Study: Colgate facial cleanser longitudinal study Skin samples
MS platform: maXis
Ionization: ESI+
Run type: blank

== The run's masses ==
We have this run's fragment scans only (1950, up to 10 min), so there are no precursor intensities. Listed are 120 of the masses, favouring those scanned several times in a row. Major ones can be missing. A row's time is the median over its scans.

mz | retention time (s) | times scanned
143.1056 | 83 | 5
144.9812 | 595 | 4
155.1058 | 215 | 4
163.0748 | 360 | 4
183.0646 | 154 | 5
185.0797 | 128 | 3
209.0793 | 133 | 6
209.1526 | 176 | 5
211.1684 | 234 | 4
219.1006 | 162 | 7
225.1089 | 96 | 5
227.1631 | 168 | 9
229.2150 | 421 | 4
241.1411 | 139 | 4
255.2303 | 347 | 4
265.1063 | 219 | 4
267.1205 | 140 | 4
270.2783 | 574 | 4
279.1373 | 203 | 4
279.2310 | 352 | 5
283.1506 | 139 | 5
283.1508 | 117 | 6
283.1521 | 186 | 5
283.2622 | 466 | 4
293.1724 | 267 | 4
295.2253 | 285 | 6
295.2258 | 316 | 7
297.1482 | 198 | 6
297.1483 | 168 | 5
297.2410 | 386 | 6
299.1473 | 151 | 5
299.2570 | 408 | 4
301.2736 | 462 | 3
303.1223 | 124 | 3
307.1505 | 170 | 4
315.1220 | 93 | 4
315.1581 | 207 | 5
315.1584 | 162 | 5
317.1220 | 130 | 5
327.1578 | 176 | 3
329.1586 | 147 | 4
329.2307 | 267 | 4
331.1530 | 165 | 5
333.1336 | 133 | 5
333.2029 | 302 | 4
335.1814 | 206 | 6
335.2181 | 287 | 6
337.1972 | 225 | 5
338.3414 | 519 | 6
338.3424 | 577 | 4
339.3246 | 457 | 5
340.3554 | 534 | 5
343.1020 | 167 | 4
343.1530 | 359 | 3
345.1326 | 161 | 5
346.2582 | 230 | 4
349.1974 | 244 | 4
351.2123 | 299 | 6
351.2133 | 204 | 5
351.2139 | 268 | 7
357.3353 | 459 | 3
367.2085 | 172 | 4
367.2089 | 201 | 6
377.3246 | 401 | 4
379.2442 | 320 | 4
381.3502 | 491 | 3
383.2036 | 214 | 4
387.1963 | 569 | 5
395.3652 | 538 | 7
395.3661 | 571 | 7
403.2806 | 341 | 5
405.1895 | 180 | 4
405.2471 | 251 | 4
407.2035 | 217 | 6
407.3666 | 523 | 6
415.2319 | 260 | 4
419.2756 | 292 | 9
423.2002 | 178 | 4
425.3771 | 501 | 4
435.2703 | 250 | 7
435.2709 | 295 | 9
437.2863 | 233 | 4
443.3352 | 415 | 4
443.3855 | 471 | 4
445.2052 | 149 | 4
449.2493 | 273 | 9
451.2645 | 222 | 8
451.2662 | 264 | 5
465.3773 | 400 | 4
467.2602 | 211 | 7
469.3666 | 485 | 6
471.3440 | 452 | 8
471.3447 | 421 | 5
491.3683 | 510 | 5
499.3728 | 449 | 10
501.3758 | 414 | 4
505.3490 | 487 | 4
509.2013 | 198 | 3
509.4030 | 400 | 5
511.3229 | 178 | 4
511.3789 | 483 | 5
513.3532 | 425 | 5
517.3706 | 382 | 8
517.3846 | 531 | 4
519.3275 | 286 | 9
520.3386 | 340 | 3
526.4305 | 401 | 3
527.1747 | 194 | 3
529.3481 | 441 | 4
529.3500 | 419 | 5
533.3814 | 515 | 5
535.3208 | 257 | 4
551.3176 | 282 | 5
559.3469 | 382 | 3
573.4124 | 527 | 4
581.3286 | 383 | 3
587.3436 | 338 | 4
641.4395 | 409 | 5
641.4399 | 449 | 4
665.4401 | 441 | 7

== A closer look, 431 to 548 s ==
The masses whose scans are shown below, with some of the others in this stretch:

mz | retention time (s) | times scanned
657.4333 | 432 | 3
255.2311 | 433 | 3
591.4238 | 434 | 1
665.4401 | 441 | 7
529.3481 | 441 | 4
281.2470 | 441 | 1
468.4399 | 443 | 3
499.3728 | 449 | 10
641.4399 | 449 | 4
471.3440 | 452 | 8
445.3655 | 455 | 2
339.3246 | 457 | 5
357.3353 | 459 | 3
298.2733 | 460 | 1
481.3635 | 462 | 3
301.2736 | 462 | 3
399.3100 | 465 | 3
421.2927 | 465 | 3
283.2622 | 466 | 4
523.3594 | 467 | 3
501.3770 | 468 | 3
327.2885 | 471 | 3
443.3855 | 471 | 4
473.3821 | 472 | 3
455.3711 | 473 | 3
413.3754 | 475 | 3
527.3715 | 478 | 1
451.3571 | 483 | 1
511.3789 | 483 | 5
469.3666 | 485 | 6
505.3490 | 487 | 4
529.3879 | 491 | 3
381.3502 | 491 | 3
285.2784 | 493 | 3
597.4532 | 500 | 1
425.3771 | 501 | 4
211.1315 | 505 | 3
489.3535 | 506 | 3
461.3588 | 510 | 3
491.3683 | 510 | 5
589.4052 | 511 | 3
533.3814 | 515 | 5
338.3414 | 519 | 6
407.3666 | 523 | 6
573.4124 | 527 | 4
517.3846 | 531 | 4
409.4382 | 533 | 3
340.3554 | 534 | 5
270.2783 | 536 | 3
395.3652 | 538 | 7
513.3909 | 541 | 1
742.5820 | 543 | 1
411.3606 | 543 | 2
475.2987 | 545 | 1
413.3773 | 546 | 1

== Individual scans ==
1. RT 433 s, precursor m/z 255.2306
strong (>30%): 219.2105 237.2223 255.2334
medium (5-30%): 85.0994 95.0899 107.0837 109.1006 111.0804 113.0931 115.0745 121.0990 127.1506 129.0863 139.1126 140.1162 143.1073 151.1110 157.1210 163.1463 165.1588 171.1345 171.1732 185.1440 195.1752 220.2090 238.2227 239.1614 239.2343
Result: Ion formula C16H31O2+; adduct and structure open. (p = 1.00).
Assigned peaks: 109.1006 = C8H13+; 111.0804 = C7H11O+; 115.0745 = C6H11O2+; 139.1126 = C9H15O+; 143.1073 = C8H15O2+; 157.1210 = C9H17O2+ loss of C7H14; 171.1732 = C11H23O+ loss of C5H8O; 195.1752 = C13H23O+ loss of C3H8O; 219.2105 = C16H27+ loss of 2 H2O; 237.2223 = C16H29O+ loss of H2O; 255.2334 = precursor

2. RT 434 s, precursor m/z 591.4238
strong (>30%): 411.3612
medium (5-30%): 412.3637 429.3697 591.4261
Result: Likely formula C35H58O7 ([M+H]+, ion C35H59O7+). (p = 0.95).
Assigned peaks: 411.3612 = C29H47O+; 429.3697 = C29H49O2+; 591.4261 = precursor
Chance of each structure for C35H58O7 [M+H]+: 0.47 CCC(CCC(C)C1CCC2C3C(=O)C=C4CC(OC5OC(CO)C(O)C(O)C5O)CCC4(C)C3CCC12C)C(C)C; 0.53 not listed

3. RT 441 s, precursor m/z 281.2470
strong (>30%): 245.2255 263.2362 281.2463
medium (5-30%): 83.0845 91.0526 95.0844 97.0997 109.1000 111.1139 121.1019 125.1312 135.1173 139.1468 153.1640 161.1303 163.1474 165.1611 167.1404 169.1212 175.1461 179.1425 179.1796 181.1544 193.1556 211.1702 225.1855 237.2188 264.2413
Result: Ion formula C18H33O2+; adduct and structure open. (p = 1.00).
Assigned peaks: 83.0845 = C6H11+; 95.0844 = C7H11+; 97.0997 = C7H13+; 109.1000 = C8H13+; 121.1019 = C9H13+; 125.1312 = C9H17+; 135.1173 = C10H15+; 139.1468 = C10H19+; 153.1640 = C11H21+; 163.1474 = C12H19+; 169.1212 = C10H17O2+; 179.1425 = C12H19O+; 179.1796 = C13H23+; 211.1702 = C13H23O2+ loss of C5H10; 225.1855 = C14H25O2+ loss of C4H8; 245.2255 = C18H29+ loss of 2 H2O; 263.2362 = C18H31O+ loss of H2O; 281.2463 = precursor

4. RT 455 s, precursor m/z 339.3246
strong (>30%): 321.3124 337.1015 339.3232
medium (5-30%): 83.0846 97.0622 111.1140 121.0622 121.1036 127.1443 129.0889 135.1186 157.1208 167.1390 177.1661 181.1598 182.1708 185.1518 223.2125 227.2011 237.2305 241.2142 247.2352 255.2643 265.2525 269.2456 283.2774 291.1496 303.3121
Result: [M+H]+ of FA 22:1, C22H42O2.

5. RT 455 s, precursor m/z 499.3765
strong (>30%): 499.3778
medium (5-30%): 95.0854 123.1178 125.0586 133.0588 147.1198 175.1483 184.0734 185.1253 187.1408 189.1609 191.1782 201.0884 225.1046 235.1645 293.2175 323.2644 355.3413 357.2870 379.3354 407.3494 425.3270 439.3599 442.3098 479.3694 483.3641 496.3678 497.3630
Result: Ion formula probably C32H51O4+.

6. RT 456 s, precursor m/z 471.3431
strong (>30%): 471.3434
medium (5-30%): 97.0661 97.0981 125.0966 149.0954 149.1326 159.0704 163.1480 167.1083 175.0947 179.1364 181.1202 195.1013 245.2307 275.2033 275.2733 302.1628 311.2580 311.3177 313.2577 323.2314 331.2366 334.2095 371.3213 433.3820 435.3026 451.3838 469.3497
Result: Ion formula probably C30H47O4+. A better scan would help confirm this.

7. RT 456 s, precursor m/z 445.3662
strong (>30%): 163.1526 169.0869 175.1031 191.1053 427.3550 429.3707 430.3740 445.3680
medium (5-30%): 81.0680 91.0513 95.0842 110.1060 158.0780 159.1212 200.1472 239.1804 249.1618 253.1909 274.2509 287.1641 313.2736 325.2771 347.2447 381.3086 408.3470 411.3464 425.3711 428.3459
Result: Ion formula probably C29H49O3+. Some main peaks are unassigned, so the spectrum may be mixed.

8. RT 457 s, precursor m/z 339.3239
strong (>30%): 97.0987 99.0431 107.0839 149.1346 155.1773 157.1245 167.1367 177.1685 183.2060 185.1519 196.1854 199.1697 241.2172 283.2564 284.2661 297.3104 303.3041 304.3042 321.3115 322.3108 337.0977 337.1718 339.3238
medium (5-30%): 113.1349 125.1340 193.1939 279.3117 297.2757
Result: Ion formula probably C22H43O2+. Some main peaks are unassigned, so the spectrum may be mixed.

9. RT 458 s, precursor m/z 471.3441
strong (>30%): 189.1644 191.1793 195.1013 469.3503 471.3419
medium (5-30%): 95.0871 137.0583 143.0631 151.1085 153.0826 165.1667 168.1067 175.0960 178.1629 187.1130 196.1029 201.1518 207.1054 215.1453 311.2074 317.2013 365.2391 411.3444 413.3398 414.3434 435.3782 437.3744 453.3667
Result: Ion formula probably C30H47O4+. A better scan would help confirm this. Some main peaks are unassigned, so the spectrum may be mixed.

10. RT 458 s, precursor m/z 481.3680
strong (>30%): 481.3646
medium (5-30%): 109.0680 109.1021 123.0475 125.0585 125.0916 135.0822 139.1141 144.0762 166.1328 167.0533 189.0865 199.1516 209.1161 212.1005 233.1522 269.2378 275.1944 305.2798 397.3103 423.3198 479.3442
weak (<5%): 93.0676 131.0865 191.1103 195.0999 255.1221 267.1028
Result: Ion formula probably C32H49O3+. Another ion of the same compound would help confirm this.

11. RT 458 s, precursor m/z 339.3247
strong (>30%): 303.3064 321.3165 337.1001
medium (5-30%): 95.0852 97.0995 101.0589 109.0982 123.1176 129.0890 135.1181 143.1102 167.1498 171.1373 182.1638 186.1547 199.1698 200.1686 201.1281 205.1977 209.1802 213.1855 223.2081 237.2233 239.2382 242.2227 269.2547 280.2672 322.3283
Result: Ion formula probably C22H43O2+.

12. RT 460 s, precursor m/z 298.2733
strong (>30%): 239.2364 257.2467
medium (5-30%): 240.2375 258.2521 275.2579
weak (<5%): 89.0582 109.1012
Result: Ion formula C18H36NO2+; adduct and structure open. (p = 0.95).
Assigned peaks: 109.1012 = C8H13+; 239.2364 = C16H31O+ loss of C2H5NO; 257.2467 = C16H33O2+ loss of C2H3N

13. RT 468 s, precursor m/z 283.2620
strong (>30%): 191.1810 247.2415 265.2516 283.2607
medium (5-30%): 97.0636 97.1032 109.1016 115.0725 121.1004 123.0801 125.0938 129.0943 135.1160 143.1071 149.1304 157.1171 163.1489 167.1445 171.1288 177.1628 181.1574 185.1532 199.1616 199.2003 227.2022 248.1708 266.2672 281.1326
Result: Ion formula C18H35O2+; adduct and structure open. (p = 1.00).
Assigned peaks: 97.0636 = C6H9O+; 109.1016 = C8H13+; 121.1004 = C9H13+; 123.0801 = C8H11O+; 135.1160 = C10H15+; 143.1071 = C8H15O2+; 181.1574 = C12H21O+; 185.1532 = C11H21O2+ loss of C7H14; 247.2415 = C18H31+ loss of 2 H2O; 265.2516 = C18H33O+ loss of H2O; 283.2607 = precursor

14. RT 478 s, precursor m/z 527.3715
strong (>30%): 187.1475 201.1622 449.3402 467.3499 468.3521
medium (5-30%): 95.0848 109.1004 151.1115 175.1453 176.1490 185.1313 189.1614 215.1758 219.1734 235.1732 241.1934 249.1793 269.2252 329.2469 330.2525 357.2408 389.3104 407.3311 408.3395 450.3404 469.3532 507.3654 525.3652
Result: Ion formula C33H51O5+; adduct and structure open. (p = 0.99).
Assigned peaks: 95.0848 = C7H11+; 109.1004 = C8H13+; 151.1115 = C10H15O+; 185.1313 = C14H17+; 187.1475 = C14H19+; 201.1622 = C15H21+; 219.1734 = C15H23O+; 241.1934 = C18H25+; 269.2252 = C20H29+; 329.2469 = C22H33O2+; 357.2408 = C23H33O3+; 407.3311 = C29H43O+; 449.3402 = C31H45O2+ loss of C2H6O3; 467.3499 = C31H47O3+ loss of C2H4O2
Chance of each structure for C33H50O5 [M+H]+: 0.06 COC(=O)C12CCC3(C)C(=CCC4C5(C)CCC(=O)C(C)(C)C5CCC43C)C1CC(C)(C)C(OC(C)=O)C2; 0.05 COC(=O)C12CCC(C)=C(C=CC34OC3(C)CCC3C(C)(C)C(OC(C)=O)CCC34C)C1CC(C)(C)CC2; 0.89 not listed

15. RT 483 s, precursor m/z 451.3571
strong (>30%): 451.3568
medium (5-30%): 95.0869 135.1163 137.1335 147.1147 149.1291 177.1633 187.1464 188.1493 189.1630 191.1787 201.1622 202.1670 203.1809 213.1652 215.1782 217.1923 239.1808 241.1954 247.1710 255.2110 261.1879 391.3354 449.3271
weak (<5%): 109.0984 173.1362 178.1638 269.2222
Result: Ion formula C31H47O2+; adduct and structure open. (p = 0.95). Likely class: Prenol lipids.
Assigned peaks: 135.1163 = C10H15+; 137.1335 = C10H17+; 177.1633 = C13H21+; 187.1464 = C14H19+; 189.1630 = C14H21+; 191.1787 = C14H23+; 201.1622 = C15H21+; 213.1652 = C16H21+; 215.1782 = C16H23+; 239.1808 = C18H23+; 241.1954 = C18H25+; 255.2110 = C19H27+; 391.3354 = C29H43+ loss of C2H4O2; 451.3568 = precursor
Chance of each structure for C31H48O3 [M+H-H2O]+: 0.07 methyl betulonate, C=C(C)C1CCC2(C(=O)OC)CCC3(C)C(CCC4C5(C)CCC(=O)C(C)(C)C5CCC43C)C12; 0.03 COC(=O)C12CCC(C)(C)CC1C1=CCC3C4(C)CC=CC(C)(C)C4CCC3(C)C1(C)CC2O; 0.90 not listed

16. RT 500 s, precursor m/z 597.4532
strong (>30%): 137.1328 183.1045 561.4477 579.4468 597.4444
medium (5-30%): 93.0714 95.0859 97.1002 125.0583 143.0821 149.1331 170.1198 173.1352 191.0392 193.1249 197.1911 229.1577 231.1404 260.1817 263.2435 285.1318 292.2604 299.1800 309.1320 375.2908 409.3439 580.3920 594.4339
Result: Low-mass fragments fit 149.1331 C11H17+, 137.1328 C10H17+, 97.1002 C7H13+, 95.0859 C7H11+.

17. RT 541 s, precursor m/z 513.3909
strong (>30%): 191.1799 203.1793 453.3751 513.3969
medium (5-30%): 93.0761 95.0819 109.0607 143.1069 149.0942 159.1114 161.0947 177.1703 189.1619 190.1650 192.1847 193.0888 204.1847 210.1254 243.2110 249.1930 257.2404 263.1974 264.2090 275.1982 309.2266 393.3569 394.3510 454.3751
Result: Ion formula C33H53O4+; adduct and structure open.

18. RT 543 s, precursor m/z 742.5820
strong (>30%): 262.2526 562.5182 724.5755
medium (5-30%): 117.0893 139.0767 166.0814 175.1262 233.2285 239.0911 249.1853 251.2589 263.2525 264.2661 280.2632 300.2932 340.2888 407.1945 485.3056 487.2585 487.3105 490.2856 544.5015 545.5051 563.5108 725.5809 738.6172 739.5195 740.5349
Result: Likely formula C42H79NO9 ([M+H]+, ion C42H80NO9+). (p = 0.97). Likely class: Sphingolipids.
Assigned peaks: 239.0911 = C12H15O5+; 249.1853 = C16H25O2+; 262.2526 = C18H32N+; 264.2661 = C18H34N+; 280.2632 = C18H34NO+; 545.5051 = C40H65+; 562.5182 = C36H68NO3+; 724.5755 = C42H78NO8+ loss of H2O

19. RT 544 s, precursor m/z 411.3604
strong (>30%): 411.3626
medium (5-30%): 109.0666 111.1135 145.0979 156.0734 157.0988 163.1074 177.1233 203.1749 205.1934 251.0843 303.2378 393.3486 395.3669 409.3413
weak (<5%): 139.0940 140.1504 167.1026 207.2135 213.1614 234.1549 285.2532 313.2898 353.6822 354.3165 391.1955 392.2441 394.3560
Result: Ion formula probably C29H47O+.

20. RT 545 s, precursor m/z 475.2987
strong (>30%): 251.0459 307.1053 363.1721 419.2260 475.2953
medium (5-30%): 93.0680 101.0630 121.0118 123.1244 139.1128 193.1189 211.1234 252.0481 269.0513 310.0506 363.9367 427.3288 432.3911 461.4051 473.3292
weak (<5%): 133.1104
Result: Ion formula C28H44O4P+; adduct and structure open. A better scan would help confirm this.

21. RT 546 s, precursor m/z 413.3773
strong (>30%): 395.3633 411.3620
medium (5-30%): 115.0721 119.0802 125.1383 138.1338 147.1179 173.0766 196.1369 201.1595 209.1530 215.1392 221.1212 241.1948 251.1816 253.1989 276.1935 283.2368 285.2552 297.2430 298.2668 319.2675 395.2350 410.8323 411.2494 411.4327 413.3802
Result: Ion formula C29H49O+; adduct and structure open.

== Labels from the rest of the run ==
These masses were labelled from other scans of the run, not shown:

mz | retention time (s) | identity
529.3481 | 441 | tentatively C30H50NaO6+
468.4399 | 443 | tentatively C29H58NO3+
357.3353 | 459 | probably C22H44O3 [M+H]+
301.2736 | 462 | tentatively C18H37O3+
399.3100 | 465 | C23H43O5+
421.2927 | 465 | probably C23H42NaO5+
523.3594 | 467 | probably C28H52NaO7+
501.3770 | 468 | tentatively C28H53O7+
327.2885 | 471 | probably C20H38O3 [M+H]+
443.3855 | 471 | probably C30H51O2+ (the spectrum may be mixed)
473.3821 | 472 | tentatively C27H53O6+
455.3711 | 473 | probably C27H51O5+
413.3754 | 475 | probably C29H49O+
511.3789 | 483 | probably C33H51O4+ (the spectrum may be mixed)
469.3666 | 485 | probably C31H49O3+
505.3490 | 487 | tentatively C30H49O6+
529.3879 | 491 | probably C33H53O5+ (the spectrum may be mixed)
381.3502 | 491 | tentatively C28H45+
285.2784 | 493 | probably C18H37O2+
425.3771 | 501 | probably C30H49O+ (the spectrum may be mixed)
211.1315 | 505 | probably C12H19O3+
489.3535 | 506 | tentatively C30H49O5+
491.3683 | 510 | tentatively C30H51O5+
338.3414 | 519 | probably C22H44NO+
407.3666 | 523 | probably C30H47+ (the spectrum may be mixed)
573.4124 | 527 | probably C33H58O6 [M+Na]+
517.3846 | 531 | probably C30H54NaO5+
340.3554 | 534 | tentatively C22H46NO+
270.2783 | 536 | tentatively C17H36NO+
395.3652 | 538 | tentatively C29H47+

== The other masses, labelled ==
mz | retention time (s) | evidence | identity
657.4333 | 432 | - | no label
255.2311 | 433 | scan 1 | C16H31O2+
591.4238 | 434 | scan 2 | probably C35H58O7 [M+H]+
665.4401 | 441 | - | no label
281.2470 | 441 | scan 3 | C18H33O2+
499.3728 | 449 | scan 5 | tentatively C32H51O4+
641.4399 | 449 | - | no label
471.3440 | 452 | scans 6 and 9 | tentatively C30H47O4+
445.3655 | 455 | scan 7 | tentatively C29H49O3+ (the spectrum may be mixed)
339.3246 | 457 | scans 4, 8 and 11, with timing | likely FA 22:1, C22H42O2 [M+H]+, though it may just be [M+H-H2O]+ of the molecule that gives 357.3353 (C22H44O3)
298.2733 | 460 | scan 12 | C18H36NO2+
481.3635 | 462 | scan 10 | tentatively C32H49O3+
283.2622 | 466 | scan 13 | C18H35O2+
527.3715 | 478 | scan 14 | C33H51O5+
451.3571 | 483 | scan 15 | C31H47O2+
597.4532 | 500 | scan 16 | no label
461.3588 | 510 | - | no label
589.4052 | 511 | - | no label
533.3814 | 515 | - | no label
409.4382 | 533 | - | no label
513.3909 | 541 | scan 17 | probably C33H53O4+
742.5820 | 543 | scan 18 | probably C42H79NO9 [M+H]+
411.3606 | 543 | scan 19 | tentatively C29H47O+
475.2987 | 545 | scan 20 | probably C28H44O4P+
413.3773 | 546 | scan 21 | probably C29H49O+